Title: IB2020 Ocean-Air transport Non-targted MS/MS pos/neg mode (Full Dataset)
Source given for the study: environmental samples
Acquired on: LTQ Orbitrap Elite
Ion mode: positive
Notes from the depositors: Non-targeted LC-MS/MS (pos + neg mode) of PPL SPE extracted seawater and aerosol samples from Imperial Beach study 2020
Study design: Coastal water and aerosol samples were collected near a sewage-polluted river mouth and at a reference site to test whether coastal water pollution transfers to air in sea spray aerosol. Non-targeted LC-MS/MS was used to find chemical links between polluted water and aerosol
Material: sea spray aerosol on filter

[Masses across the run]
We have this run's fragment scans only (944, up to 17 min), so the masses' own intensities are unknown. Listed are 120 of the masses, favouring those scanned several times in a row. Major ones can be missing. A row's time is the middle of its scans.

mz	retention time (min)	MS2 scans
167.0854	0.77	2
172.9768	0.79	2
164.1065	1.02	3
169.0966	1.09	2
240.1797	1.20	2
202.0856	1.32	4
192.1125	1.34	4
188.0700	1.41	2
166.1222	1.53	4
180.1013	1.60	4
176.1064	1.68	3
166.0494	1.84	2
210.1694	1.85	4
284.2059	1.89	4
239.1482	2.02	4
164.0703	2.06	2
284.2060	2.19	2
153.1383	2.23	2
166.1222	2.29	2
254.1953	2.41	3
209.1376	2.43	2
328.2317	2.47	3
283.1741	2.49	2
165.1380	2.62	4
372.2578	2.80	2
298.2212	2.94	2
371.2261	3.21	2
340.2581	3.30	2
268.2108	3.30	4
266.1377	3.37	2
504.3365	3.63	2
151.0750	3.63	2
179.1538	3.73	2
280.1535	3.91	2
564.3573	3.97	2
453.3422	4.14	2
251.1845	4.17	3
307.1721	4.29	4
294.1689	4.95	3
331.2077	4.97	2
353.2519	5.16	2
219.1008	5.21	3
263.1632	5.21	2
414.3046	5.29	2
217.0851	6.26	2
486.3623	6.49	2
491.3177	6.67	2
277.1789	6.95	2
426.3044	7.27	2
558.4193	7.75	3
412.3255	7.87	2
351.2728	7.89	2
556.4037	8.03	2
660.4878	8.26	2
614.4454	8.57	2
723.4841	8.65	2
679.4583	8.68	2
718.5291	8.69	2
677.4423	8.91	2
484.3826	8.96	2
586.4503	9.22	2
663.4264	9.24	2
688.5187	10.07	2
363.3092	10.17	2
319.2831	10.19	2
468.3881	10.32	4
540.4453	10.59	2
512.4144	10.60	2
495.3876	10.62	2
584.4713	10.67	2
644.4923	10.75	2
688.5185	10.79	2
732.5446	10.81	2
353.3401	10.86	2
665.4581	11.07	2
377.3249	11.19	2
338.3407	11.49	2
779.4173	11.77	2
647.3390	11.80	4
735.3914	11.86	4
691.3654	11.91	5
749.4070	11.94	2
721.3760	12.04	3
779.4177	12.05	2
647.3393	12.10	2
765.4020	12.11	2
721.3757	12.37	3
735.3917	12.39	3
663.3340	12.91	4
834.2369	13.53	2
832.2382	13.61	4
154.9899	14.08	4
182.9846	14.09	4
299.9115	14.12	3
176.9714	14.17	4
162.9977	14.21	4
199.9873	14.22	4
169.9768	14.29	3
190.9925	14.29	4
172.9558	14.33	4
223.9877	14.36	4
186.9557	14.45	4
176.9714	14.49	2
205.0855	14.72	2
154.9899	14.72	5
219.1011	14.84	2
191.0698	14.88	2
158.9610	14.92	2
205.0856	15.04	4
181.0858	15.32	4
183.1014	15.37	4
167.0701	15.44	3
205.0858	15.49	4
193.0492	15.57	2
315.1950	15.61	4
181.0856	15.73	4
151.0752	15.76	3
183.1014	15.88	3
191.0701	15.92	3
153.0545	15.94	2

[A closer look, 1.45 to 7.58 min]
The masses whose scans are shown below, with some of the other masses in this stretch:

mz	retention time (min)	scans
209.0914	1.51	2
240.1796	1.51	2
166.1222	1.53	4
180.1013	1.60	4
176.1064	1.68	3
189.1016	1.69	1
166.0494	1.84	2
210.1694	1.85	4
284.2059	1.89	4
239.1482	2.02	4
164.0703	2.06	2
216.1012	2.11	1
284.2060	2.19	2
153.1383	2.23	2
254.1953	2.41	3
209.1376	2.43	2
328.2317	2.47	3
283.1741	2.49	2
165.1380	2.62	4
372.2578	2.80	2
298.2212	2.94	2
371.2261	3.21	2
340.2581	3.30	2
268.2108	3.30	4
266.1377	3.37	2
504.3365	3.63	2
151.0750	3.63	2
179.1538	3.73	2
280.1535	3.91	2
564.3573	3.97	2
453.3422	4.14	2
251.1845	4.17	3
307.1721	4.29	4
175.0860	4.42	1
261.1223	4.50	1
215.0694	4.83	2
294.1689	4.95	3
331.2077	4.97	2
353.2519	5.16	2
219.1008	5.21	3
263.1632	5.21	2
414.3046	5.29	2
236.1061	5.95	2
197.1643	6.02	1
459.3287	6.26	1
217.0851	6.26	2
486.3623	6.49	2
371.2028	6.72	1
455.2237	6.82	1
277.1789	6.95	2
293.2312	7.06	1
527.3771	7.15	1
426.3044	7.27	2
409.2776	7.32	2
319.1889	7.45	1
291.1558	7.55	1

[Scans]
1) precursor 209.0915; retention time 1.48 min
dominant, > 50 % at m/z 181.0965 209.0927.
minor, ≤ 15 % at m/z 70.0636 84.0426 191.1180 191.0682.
Ion formula probably C10H13N2O3+. Confidence 0.84.
Chance of each structure:
- Cyclo(Pro-Glu), O=C(O)CCC1NC(=O)C2CCCN2C1=O as [M+H-H2O]+ (0.49)
- 1,7-diazatricyclo[7.3.0.03,7]dodecane-2,6,8-trione, O=C1C2CCC(=O)N2C(=O)C2CCCN12 as [M+H]+ (0.14)
- other (0.37)
Peak assignments:
- 209.0927 C10H13N2O3+ (precursor)
- 181.0965 C9H13N2O2+ (CO lost)

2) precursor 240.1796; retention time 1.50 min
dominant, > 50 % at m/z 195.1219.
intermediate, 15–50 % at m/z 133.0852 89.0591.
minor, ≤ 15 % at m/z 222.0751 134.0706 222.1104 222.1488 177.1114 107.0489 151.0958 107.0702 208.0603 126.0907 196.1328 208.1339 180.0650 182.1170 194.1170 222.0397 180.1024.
Ion C10H26NO5+, likely [M+NH4]+ of C10H22O5; structure open. Confidence 0.78. Likely class: Organooxygen compounds. This scan alone may not settle the call.
Chance of each structure for C10H22O5 [M+NH4]+:
- 3,6,9,12-Tetraoxatetradecan-1-ol, CCOCCOCCOCCOCCO (0.35)
- other (0.65)
Peak assignments:
- 195.1219 C8H19O5+ (C2H7N lost)
- 177.1114 C8H17O4+
- 151.0958 C6H15O4+ (C4H11NO lost)
- 107.0702 C4H11O3+ (C6H15NO2 lost)
- 107.0489 C7H7O+
- 89.0591 C4H9O2+

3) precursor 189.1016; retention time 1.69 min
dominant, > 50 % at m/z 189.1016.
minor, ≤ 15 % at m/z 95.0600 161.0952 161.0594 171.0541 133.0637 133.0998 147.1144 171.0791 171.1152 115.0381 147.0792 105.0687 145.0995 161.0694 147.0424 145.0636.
Ion C11H13N2O+, likely [M+H]+ of C11H12N2O; structure open.

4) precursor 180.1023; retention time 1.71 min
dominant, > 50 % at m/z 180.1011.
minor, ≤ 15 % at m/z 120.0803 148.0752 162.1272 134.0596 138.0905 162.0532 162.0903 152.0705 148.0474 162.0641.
Precursor loses C2H4 to 152.0705, CH4O to 148.0752, C2H6O to 134.0596, C2H4O2 to 120.0803. Fragments with one fitting formula: 162.0903 C10H12NO+, 138.0905 C8H12NO+, 120.0803 C8H10N+. Often a marker: 120.0803 (phenylalanine immonium); isomers are possible.

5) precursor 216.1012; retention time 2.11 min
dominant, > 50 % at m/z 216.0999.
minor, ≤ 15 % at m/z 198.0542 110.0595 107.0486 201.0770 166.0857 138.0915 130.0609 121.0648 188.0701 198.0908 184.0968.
Ion formula C13H14NO2+; adduct and structure open. Confidence 1.00.
Peak assignments:
- 216.0999 C13H14NO2+ (precursor)
- 201.0770 C12H11NO2+•
- 198.0908 C13H12NO+ (H2O lost)
- 188.0701 C11H10NO2+ (C2H4 lost)
- 166.0857 C9H12NO2+ (C4H2 lost)
- 121.0648 C8H9O+ (C5H5NO lost)
- 110.0595 C6H8NO+ (C7H6O lost)
- 107.0486 C7H7O+ (C6H7NO lost)

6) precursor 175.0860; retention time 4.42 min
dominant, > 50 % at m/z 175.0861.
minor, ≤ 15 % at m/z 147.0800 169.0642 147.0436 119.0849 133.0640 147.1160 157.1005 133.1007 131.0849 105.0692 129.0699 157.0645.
Ion formula C10H11N2O+; adduct and structure open.

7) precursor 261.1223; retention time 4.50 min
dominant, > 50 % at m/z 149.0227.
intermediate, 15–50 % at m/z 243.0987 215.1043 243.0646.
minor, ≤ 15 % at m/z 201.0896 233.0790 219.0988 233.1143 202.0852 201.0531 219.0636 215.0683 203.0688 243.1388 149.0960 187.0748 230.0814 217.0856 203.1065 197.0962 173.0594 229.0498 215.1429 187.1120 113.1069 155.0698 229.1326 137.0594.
Ion formula probably C14H17N2O3+. Confidence 0.51.
Peak assignments:
- 217.0856 C13H13O3+ (CH4N2 lost)
- 203.1065 C13H15O2+ (CH2N2O lost)
- 203.0688 C12H11O3+ (C2H6N2 lost)
- 202.0852 C12H12NO2+ (C2H5NO lost)
- 201.0896 C13H13O2+ (CH4N2O lost)
- 201.0531 C12H9O3+ (C2H8N2 lost)
- 187.0748 C12H11O2+ (C2H6N2O lost)
- 173.0594 C11H9O2+ (C3H8N2O lost)
- 155.0698 C8H11O3+ (C6H6N2 lost)
- 149.0960 C10H13O+ (C4H4N2O2 lost)
- 149.0227 C8H5O3+ (C6H12N2 lost)
- 137.0594 C8H9O2+ (C6H8N2O lost)
- 113.1069 C6H13N2+ (C8H4O3 lost)

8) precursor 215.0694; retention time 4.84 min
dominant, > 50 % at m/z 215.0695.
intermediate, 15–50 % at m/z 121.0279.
Ion C13H11O3+, likely [M+H]+ of C13H10O3; structure open. Confidence 0.89.
Chance of each structure for C13H10O3 [M+H]+:
- Phenyl salicylate, O=C(Oc1ccccc1)c1ccccc1O (0.22)
- 4,4'-Dihydroxybenzophenone, O=C(c1ccc(O)cc1)c1ccc(O)cc1 (0.04)
- Diphenyl carbonate, O=C(Oc1ccccc1)Oc1ccccc1 (0.03)
- other (0.71)
Peak assignments:
- 215.0695 C13H11O3+ (precursor)
- 121.0279 C7H5O2+ (C6H6O lost)

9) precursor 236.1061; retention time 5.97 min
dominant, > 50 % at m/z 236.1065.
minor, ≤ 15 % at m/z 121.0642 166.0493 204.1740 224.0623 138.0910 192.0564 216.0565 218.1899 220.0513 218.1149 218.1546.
Not annotated.

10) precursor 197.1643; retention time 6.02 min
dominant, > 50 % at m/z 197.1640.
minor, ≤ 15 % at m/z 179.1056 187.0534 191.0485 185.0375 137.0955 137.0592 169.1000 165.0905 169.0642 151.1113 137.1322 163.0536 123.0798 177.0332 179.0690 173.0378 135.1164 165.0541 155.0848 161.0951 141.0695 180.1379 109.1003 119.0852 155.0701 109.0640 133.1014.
Ion formula C11H21N2O+; adduct and structure open. This scan alone may not settle the call.

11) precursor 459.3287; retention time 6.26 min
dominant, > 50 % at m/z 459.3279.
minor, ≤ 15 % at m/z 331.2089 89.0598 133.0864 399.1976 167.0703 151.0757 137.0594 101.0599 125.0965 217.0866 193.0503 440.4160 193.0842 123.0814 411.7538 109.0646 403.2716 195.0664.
Fragments with one fitting formula: 137.0594 C8H9O2+, 109.0646 C7H9O+, 89.0598 C4H9O2+. Often a marker: 89.0598 (polyethylene glycol unit); isomers are possible.

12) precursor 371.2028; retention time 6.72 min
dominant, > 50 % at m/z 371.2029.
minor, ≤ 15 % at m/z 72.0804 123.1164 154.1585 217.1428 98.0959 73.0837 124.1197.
Fragments with one fitting formula: 154.1585 C10H20N+, 123.1164 C9H15+, 98.0959 C6H12N+, 72.0804 C4H10N+.

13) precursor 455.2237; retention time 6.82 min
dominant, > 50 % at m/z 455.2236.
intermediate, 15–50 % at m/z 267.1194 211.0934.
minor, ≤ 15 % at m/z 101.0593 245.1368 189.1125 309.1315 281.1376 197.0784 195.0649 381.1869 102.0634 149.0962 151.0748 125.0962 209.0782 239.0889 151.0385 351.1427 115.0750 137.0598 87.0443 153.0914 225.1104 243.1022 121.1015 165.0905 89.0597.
Ion C21H36NaO9+, likely [M+Na]+ of C21H36O9; structure open. Confidence 0.96.
Peak assignments:
- 455.2236 C21H36NaO9+ (precursor)
- 381.1869 C18H30NaO7+ (C3H6O2 lost)
- 281.1376 C15H21O5+
- 267.1194 C12H20NaO5+ (C9H16O4 lost)
- 245.1368 C12H21O5+
- 239.0889 C10H16NaO5+
- 225.1104 C12H17O4+
- 211.0934 C9H16NaO4+
- 209.0782 C9H14NaO4+
- 197.0784 C8H14NaO4+
- 195.0649 C10H11O4+
- 165.0905 C10H13O2+
- 151.0748 C9H11O2+
- 151.0385 C8H7O3+
- 149.0962 C10H13O+
- 137.0598 C8H9O2+
- 125.0962 C8H13O+
- 121.1015 C9H13+
- 115.0750 C6H11O2+
- 101.0593 C5H9O2+
- 89.0597 C4H9O2+
- 87.0443 C4H7O2+

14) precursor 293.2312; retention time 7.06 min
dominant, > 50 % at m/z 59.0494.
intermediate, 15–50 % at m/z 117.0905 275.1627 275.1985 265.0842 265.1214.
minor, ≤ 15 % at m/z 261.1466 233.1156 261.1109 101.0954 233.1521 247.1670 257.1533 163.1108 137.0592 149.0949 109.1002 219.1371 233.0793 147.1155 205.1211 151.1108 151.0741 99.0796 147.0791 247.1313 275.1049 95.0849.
Ion C15H33O5+, likely [M+H]+ of C15H32O5; structure open. Confidence 0.94.
Chance of each structure for C15H32O5 [M+H]+:
- CC(O)COC(C)COC(C)COC(C)COC(C)C (0.11)
- CC(C)OC(C)COC(C)COC(C)COC(C)CO (0.05)
- other (0.84)
Peak assignments:
- 151.1108 C10H15O+
- 149.0949 C10H13O+
- 147.1155 C11H15+
- 117.0905 C6H13O2+ (C9H20O3 lost)
- 109.1002 C8H13+
- 101.0954 C6H13O+ (C9H20O4 lost)
- 99.0796 C6H11O+
- 95.0849 C7H11+
- 59.0494 C3H7O+

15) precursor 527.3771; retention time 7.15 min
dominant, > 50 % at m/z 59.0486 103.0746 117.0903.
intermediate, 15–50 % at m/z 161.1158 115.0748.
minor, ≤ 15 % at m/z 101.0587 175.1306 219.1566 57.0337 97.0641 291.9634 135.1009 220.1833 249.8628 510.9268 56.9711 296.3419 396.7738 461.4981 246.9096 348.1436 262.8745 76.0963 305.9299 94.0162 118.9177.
Ion C26H55O10+, likely [M+H]+ of C26H54O10; structure open. Confidence 0.95.
Peak assignments:
- 161.1158 C8H17O3+
- 135.1009 C6H15O3+
- 117.0903 C6H13O2+
- 115.0748 C6H11O2+
- 103.0746 C5H11O2+
- 101.0587 C5H9O2+
- 97.0641 C6H9O+
- 59.0486 C3H7O+
- 57.0337 C3H5O+

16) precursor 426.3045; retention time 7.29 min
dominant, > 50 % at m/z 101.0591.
Ion C20H44NO8+, likely [M+NH4]+ of C20H40O8; structure open. Confidence 0.91.
Chance of each structure for C20H40O8 [M+NH4]+:
- CC(=O)OCC(C)OCC(C)OCC(C)OCC(C)OCC(C)OCC(C)O (in silico) (0.11)
- CC(=O)OC(C)COC(C)COC(C)COC(C)COC(C)COC(C)CO (in silico) (0.03)
- other (0.86)
Peak assignments:
- 101.0591 C5H9O2+

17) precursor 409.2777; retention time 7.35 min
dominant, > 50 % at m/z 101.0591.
Elutes with scan 16, and the two masses fit one molecule, C20H40O8, as [M+NH4]+ there and [M+H]+ here. So this ion is probably C20H41O8+.
Chance of each structure for C20H40O8 [M+H]+:
- CC(=O)OCC(C)OCC(C)OCC(C)OCC(C)OCC(C)OCC(C)O (in silico) (0.11)
- CC(=O)OC(C)COC(C)COC(C)COC(C)COC(C)COC(C)CO (in silico) (0.08)
- other (0.81)
Peak assignments:
- 101.0591 C5H9O2+

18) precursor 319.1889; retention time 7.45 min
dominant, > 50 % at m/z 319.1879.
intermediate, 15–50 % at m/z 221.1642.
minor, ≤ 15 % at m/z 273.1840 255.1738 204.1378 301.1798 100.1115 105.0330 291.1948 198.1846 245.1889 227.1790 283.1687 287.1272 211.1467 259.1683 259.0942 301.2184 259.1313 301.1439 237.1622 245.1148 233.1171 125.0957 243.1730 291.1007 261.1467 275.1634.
Ion C19H27O4+, likely [M+H]+ of C19H26O4; structure open.

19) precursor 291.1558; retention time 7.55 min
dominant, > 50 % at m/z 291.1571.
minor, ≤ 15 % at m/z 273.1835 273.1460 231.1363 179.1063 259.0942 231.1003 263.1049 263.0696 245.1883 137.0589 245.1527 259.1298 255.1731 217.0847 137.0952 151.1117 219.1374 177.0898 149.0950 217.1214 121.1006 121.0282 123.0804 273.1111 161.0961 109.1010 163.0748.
Ion formula probably C17H23O4+. Confidence 0.77.
Peak assignments:
- 291.1571 C17H23O4+ (precursor)
- 245.1527 C16H21O2+ (CH2O2 lost)
- 231.1363 C15H19O2+ (C2H4O2 lost)
- 231.1003 C14H15O3+ (C3H8O lost)
- 219.1374 C14H19O2+ (C3H4O2 lost)
- 217.1214 C14H17O2+ (C3H6O2 lost)
- 217.0847 C13H13O3+ (C4H10O lost)
- 179.1063 C11H15O2+ (C6H8O2 lost)
- 177.0898 C11H13O2+ (C6H10O2 lost)
- 163.0748 C10H11O2+ (C7H12O2 lost)
- 161.0961 C11H13O+ (C6H10O3 lost)
- 151.1117 C10H15O+ (C7H8O3 lost)
- 149.0950 C10H13O+ (C7H10O3 lost)
- 137.0952 C9H13O+ (C8H10O3 lost)
- 137.0589 C8H9O2+ (C9H14O2 lost)
- 123.0804 C8H11O+ (C9H12O3 lost)
- 121.1006 C9H13+ (C8H10O4 lost)
- 121.0282 C7H5O2+ (C10H18O2 lost)
- 109.1010 C8H13+ (C9H10O4 lost)

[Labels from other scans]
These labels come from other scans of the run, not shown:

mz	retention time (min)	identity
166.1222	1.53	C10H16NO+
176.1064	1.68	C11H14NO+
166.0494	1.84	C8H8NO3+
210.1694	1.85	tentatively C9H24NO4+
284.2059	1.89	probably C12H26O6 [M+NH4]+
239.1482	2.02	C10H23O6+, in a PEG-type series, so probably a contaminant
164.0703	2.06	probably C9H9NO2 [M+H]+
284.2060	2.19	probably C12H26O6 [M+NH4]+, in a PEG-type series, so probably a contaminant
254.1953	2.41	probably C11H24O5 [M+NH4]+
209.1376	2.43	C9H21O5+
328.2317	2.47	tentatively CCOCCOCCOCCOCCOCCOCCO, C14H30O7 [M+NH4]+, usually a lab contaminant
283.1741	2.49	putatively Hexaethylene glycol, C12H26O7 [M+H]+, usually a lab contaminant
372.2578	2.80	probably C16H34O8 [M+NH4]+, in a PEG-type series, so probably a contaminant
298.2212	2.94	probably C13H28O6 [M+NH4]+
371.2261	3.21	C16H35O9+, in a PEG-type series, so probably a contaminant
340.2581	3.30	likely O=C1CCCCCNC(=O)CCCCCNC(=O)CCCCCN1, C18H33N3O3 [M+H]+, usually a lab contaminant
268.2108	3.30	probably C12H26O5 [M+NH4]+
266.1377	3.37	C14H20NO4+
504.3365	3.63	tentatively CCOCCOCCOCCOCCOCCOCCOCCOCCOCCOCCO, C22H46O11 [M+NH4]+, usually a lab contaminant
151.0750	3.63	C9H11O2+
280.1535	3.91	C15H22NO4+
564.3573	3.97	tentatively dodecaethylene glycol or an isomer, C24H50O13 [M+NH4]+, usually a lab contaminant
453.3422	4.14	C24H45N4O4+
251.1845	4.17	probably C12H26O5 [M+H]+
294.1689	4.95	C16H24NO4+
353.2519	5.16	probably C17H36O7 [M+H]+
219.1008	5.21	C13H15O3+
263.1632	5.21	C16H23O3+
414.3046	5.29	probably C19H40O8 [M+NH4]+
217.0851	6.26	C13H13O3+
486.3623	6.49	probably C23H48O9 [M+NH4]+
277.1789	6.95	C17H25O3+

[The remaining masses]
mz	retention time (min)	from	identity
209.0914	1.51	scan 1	tentatively C10H13N2O3+
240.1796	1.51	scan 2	probably C10H22O5 [M+NH4]+
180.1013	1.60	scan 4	not assigned
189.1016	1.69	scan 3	probably C11H12N2O [M+H]+
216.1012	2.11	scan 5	C13H14NO2+
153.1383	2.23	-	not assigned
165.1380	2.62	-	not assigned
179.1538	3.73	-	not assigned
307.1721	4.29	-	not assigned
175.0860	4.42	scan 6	probably C10H11N2O+
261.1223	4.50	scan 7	tentatively C14H17N2O3+
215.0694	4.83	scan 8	probably C13H10O3 [M+H]+
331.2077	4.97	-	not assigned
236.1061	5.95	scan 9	not assigned
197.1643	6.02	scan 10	probably C11H21N2O+
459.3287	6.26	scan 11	not assigned
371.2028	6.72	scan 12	not assigned
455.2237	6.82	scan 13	probably C21H36O9 [M+Na]+
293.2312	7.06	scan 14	probably C15H32O5 [M+H]+
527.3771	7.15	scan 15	probably C26H54O10 [M+H]+
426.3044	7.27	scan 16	probably C20H40O8 [M+NH4]+
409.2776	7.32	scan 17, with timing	probably [M+H]+ of the molecule that gives 426.3044 (C20H40O8)
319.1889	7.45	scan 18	probably C19H26O4 [M+H]+
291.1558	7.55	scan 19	tentatively C17H23O4+

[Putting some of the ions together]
- At 7.27 min, 2 masses probably come from one molecule, C20H40O8: 426.3044 [M+NH4]+ and 409.2776 [M+H]+.